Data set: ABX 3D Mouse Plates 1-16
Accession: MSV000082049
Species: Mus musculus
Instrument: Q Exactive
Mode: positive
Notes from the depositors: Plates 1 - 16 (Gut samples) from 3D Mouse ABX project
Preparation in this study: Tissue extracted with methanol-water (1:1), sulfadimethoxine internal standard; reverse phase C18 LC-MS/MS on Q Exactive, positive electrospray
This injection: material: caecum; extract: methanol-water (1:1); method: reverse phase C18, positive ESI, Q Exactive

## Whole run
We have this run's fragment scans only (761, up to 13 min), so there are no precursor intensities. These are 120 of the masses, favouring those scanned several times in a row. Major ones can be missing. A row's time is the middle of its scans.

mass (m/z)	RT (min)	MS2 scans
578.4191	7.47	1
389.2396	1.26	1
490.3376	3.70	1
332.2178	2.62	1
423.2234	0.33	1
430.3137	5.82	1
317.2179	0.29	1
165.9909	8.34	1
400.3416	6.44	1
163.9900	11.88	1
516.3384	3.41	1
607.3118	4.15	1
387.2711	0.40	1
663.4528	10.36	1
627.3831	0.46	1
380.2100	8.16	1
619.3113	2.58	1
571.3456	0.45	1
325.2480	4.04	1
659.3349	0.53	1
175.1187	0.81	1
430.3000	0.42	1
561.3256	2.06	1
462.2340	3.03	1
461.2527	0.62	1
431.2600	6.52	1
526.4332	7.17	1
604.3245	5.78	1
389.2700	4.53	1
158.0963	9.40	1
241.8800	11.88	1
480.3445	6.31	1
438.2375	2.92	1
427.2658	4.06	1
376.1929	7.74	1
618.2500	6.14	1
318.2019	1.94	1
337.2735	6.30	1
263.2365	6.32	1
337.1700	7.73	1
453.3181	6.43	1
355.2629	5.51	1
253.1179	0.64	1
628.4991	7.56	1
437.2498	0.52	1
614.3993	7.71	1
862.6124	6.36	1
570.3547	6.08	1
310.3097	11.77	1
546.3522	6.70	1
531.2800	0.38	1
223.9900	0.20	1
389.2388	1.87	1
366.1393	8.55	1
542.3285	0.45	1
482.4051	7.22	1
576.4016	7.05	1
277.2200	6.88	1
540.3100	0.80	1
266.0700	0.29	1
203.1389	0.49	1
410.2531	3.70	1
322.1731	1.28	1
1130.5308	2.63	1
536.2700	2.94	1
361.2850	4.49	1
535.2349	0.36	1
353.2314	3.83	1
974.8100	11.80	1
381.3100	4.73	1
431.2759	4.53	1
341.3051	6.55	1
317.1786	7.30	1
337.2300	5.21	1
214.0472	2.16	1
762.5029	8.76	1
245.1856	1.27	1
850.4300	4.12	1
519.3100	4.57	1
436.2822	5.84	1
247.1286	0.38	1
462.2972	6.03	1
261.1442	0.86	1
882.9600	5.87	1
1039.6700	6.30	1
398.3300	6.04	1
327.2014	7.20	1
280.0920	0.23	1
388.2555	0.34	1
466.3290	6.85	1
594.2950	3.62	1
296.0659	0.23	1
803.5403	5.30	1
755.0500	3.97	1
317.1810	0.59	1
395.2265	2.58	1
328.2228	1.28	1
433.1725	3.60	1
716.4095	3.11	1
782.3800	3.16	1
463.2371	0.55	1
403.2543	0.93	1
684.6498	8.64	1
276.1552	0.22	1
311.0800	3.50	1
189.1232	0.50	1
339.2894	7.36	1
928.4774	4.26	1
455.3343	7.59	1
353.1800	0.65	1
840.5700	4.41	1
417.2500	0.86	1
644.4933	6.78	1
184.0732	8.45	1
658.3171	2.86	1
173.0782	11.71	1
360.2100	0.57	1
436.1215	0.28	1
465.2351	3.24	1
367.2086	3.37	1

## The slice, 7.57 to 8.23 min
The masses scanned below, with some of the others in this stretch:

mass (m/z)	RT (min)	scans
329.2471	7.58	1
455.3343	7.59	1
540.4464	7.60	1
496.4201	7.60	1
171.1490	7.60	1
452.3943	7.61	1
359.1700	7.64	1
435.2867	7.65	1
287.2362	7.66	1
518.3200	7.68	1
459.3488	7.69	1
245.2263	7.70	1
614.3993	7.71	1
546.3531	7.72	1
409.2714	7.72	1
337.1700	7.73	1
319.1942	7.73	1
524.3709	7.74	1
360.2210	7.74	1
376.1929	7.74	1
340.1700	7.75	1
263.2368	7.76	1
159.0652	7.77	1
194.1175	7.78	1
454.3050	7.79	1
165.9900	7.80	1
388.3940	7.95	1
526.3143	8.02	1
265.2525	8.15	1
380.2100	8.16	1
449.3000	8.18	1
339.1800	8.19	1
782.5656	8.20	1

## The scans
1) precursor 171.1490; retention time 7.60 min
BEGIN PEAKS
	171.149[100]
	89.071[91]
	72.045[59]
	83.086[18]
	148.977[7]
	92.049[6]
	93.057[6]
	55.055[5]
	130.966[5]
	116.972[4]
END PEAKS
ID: [M+H]+ of C9H18N2O; best candidate, uncertain: 3-Cyclohexyl-1,1-dimethylurea, CN(C)C(=O)NC1CCCCC1. Estimated probability 0.58.
Peaks: 55.055 C4H7+; 72.045 C3H6NO+ (loss of C6H13N); 83.086 C6H11+ (loss of C3H8N2O); 89.071 C3H9N2O+ (loss of C6H10); 92.049 C6H6N+; 171.149 precursor
Chance of each structure for C9H18N2O [M+H]+: 3-Cyclohexyl-1,1-dimethylurea, CN(C)C(=O)NC1CCCCC1 0.58; other 0.42

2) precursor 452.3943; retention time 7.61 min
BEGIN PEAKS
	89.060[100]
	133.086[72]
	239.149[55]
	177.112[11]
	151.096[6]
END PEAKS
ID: Likely CCCCCCCCCCCCCCOCCOCCOCCOCCOCCO or a close isomer (C24H50O6, [M+NH4]+). Estimated probability 0.74.
Peaks: 151.096 C6H15O4+; 239.149 C10H23O6+

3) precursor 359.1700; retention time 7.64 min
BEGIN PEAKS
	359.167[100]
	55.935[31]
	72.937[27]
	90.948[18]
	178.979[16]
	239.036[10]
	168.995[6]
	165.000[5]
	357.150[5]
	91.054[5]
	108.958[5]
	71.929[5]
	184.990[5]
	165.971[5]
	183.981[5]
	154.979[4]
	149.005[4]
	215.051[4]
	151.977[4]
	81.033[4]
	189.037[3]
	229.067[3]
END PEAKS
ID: Probably not a sample metabolite as such: iron adduct ion, FeC17H35O2S+. Estimated probability 0.81.

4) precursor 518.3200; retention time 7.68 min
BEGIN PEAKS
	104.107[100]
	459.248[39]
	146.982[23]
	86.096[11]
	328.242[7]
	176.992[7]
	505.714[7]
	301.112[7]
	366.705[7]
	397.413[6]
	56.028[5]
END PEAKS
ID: Likely the lipid LPC 16:0 (C24H50NO7P, [M+Na]+). Estimated probability 0.71.
Peaks: 86.096 C5H12N+; 104.107 C5H14NO+; 146.982 C2H5NaO4P+; 176.992 C3H7NaO5P+; 459.248 C21H41NaO7P+ (loss of C3H9N)

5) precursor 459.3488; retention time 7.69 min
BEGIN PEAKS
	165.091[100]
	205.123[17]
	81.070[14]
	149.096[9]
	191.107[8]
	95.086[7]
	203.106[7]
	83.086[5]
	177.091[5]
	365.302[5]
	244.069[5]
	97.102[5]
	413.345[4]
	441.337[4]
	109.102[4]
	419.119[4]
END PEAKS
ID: C29H47O4+; most likely C29H46O4 as [M+H]+. No structure assigned. Estimated probability 0.84. Class: Prenol lipids.
Peaks: 81.070 C6H9+; 83.086 C6H11+; 95.086 C7H11+; 97.102 C7H13+; 109.102 C8H13+; 149.096 C10H13O+; 165.091 C10H13O2+; 177.091 C11H13O2+; 191.107 C12H15O2+; 203.106 C13H15O2+; 205.123 C13H17O2+; 441.337 C29H45O3+ (loss of H2O)
Chance of each structure for C29H46O4 [M+H]+: CC(=CCCC(C)CCCC(C)CCCC1(C)CCc2c(C)c(O)c(C)c(C)c2O1)C(=O)O (in silico) 0.09; Cc1c(C)c2c(c(C=O)c1O)CCC(C)(C(=O)CCC(C)CCCC(C)CCCC(C)C)O2 0.07; Cc1c(C)c2c(c(C)c1OCCCCC(=O)O)CCC(C)(C=CCC(C)CCCC(C)C)O2 0.04; other 0.80

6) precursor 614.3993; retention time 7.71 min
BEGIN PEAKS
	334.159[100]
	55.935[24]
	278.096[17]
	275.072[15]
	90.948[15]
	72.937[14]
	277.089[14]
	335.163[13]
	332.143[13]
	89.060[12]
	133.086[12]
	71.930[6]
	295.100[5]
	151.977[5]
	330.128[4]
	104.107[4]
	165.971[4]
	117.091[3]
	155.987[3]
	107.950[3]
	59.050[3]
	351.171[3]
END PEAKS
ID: Fragments with one fitting formula: 133.086 C6H13O3+, 89.060 C4H9O2+.

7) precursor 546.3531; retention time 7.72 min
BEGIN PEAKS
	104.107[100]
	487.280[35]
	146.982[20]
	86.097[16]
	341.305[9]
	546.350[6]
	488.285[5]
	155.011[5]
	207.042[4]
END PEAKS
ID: C26H54NNaO7P+; most likely C26H54NO7P as [M+Na]+. No structure assigned. Estimated probability 0.98. Class: Glycerophospholipids.
Peaks: 86.097 C5H12N+; 104.107 C5H14NO+; 146.982 C2H5NaO4P+; 341.305 C21H41O3+; 487.280 C23H45NaO7P+ (loss of C3H9N); 546.350 precursor

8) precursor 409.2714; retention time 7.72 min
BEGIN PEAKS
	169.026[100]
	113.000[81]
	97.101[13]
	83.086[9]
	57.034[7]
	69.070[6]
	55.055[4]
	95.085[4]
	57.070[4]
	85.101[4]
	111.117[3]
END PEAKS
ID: C20H42O6P+; most likely C20H41O6P as [M+H]+. No structure assigned. Estimated probability 0.90.
Peaks: 57.034 C3H5O+; 69.070 C5H9+; 83.086 C6H11+; 97.101 C7H13+; 113.000 CH6O4P+; 169.026 C4H10O5P+
Chance of each structure for C20H41O6P [M+H]+: CCCCCCCCCCCCCCCC1OCC(COP(=O)(O)OC)O1 (in silico) 0.19; other 0.81

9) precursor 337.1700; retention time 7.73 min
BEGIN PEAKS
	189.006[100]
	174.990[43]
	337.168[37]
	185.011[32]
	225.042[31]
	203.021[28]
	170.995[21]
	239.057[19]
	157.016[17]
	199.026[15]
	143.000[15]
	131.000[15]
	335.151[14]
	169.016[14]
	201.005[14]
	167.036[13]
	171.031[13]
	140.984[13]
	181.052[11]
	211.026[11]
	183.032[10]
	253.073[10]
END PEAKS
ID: Probably not a sample metabolite as such: nickel adduct ion, NiC15H35O2S+. Estimated probability 0.66.

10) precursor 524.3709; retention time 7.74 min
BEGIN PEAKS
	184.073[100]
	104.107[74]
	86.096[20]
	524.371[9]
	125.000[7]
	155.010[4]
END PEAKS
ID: Elutes with scan 7, and the two masses fit one molecule, C26H54NO7P, as [M+Na]+ there and [M+H]+ here. lysophosphatidylcholine; LPC 18:0; C26H54NO7P; [M+H]+.
Peaks: 86.096 C5H12N+; 104.107 C5H14NO+; 125.000 C2H6O4P+; 184.073 C5H15NO4P+; 524.371 precursor

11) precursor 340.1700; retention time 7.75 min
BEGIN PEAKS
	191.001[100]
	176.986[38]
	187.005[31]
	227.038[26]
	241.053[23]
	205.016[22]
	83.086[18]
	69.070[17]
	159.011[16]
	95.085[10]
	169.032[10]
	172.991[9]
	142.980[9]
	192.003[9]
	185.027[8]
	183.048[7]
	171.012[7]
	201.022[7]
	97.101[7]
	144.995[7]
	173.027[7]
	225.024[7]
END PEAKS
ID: Fragments with one fitting formula: 97.101 C7H13+, 95.085 C7H11+, 83.086 C6H11+, 69.070 C5H9+.

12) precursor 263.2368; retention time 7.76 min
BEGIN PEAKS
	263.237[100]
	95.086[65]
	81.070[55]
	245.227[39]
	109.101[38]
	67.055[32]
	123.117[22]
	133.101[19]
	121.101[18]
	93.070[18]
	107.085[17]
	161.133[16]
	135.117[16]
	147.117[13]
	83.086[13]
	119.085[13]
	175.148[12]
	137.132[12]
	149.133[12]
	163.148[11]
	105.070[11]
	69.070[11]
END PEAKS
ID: Ion formula C18H31O+; adduct and structure open. Estimated probability 1.00. Class: Fatty Acyls.
Peaks: 67.055 C5H7+; 69.070 C5H9+; 81.070 C6H9+; 83.086 C6H11+; 93.070 C7H9+; 95.086 C7H11+; 105.070 C8H9+; 107.085 C8H11+; 109.101 C8H13+; 119.085 C9H11+; 121.101 C9H13+; 123.117 C9H15+; 133.101 C10H13+; 135.117 C10H15+; 137.132 C10H17+; 147.117 C11H15+; 149.133 C11H17+; 161.133 C12H17+; 163.148 C12H19+; 175.148 C13H19+ (loss of C5H12O); 245.227 C18H29+ (loss of H2O); 263.237 precursor

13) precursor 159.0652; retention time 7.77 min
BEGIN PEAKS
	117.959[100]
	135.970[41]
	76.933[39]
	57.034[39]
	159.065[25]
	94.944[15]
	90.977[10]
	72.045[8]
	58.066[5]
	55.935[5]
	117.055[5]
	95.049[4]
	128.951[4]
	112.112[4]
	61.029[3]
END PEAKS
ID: Best ion formula, uncertain: C7H11O4+. A better scan would help confirm this.

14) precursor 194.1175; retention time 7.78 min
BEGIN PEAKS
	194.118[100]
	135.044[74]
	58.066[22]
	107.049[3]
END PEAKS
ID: [M]+ of C11H16NO2; best candidate, uncertain: (4-carboxyphenyl)methyl-trimethylazanium, C[N+](C)(C)Cc1ccc(C(=O)O)cc1. Estimated probability 0.58.
Peaks: 58.066 C3H8N+; 135.044 C8H7O2+ (loss of C3H9N); 194.118 precursor
Chance of each structure for C11H16NO2 [M]+: (4-carboxyphenyl)methyl-trimethylazanium, C[N+](C)(C)Cc1ccc(C(=O)O)cc1 0.58; (3-carboxyphenyl)methyl-trimethylazanium, C[N+](C)(C)Cc1cccc(C(=O)O)c1 0.06; other 0.36

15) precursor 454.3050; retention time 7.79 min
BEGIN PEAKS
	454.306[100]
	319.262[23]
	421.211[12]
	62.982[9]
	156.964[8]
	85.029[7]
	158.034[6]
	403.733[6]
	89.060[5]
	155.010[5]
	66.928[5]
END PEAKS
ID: Fragments with one fitting formula: 89.060 C4H9O2+, 85.029 C4H5O2+. Often a marker: 89.060 (polyethylene glycol unit); isomers are possible.

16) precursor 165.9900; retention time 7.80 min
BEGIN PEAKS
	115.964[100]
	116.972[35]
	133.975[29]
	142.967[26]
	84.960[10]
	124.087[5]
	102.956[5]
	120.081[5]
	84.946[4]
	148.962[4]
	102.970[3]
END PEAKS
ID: Likely inorganic or metal-containing ion. Estimated probability 0.80.

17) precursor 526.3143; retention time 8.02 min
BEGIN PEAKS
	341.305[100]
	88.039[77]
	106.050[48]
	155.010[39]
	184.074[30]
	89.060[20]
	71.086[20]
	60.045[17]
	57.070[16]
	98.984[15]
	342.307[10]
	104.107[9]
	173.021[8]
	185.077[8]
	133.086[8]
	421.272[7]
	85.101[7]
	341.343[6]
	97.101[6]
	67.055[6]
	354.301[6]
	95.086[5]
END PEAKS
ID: Tentatively the lipid LPS 18:0 (C24H48NO9P, [M+H]+). Estimated probability 0.92.
Peaks: 57.070 C4H9+; 60.045 C2H6NO+; 67.055 C5H7+; 71.086 C5H11+; 85.101 C6H13+; 88.039 C3H6NO2+; 89.060 C4H9O2+; 95.086 C7H11+; 97.101 C7H13+; 98.984 H4O4P+; 104.107 C5H14NO+; 106.050 C3H8NO3+; 133.086 C6H13O3+; 155.010 C3H8O5P+; 173.021 C3H10O6P+; 184.074 C5H15NO4P+; 341.305 C21H41O3+; 354.301 C21H40NO3+; 421.272 C21H42O6P+

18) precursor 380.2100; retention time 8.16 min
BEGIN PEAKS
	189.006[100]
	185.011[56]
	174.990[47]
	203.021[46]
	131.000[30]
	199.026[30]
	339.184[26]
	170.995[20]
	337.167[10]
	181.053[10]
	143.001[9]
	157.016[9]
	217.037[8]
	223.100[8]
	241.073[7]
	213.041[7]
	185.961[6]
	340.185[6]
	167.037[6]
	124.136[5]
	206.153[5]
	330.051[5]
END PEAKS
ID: Likely metal adduct ion. Estimated probability 0.57.

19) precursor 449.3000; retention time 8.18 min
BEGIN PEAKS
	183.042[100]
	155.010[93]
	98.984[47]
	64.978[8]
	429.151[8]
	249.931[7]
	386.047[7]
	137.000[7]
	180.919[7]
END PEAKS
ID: Tentatively the lipid LPA O-20:2 (C23H45O6P, [M+H]+). A better scan would help confirm this. Estimated probability 0.54.
Peaks: 98.984 H4O4P+; 137.000 C3H6O4P+; 155.010 C3H8O5P+; 183.042 C5H12O5P+

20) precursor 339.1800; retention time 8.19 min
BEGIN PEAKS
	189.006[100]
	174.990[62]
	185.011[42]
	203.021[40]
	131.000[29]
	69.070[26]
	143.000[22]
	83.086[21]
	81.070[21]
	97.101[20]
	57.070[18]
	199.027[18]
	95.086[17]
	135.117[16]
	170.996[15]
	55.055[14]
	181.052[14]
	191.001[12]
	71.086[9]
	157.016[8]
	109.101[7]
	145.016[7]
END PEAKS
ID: Fragments with one fitting formula: 135.117 C10H15+, 109.101 C8H13+, 97.101 C7H13+, 95.086 C7H11+, 83.086 C6H11+, 81.070 C6H9+, 71.086 C5H11+, 69.070 C5H9+, 57.070 C4H9+, 55.055 C4H7+.

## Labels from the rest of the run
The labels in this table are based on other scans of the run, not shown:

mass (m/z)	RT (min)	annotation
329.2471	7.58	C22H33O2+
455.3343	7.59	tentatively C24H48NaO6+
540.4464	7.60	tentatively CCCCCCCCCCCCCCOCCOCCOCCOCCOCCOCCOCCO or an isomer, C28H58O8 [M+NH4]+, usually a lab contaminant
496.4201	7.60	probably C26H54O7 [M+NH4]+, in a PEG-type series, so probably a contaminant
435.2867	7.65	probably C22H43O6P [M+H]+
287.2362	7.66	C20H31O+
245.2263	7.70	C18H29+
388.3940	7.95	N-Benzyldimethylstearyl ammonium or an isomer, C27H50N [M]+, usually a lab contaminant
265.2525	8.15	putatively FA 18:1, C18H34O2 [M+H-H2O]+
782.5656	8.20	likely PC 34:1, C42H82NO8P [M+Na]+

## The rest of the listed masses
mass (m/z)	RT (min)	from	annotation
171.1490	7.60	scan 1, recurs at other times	tentatively 3-Cyclohexyl-1,1-dimethylurea, C9H18N2O [M+H]+ (perhaps background, or a peak's tail)
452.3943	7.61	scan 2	likely CCCCCCCCCCCCCCOCCOCCOCCOCCOCCO or an isomer, C24H50O6 [M+NH4]+, usually a lab contaminant
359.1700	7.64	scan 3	probably an iron adduct ion
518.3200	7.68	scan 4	likely LPC 16:0, C24H50NO7P [M+Na]+
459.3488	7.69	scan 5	probably C29H46O4 [M+H]+
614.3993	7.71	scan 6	unknown
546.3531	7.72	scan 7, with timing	probably [M+Na]+ of the molecule that gives 524.3709 (LPC 18:0)
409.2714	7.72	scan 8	probably C20H41O6P [M+H]+
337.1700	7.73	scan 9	probably a nickel adduct ion
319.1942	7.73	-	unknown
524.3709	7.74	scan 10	LPC 18:0, C26H54NO7P [M+H]+
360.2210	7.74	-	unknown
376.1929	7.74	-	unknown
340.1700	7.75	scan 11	unknown
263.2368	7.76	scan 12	C18H31O+
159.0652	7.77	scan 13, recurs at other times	tentatively C7H11O4+ (perhaps background, or a peak's tail)
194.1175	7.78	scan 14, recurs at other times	tentatively (4-carboxyphenyl)methyl-trimethylazanium, C11H16NO2 [M]+, usually a lab contaminant (perhaps background, or a peak's tail)
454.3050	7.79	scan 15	unknown
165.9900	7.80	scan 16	probably an inorganic or metal-containing ion
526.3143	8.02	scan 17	tentatively LPS 18:0, C24H48NO9P [M+H]+
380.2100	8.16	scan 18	probably a metal adduct ion
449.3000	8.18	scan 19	tentatively LPA O-20:2, C23H45O6P [M+H]+
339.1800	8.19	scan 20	unknown

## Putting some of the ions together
- At 7.74 min, 2 masses probably come from one molecule, LPC 18:0 (C26H54NO7P): 524.3709 [M+H]+ and 546.3531 [M+Na]+.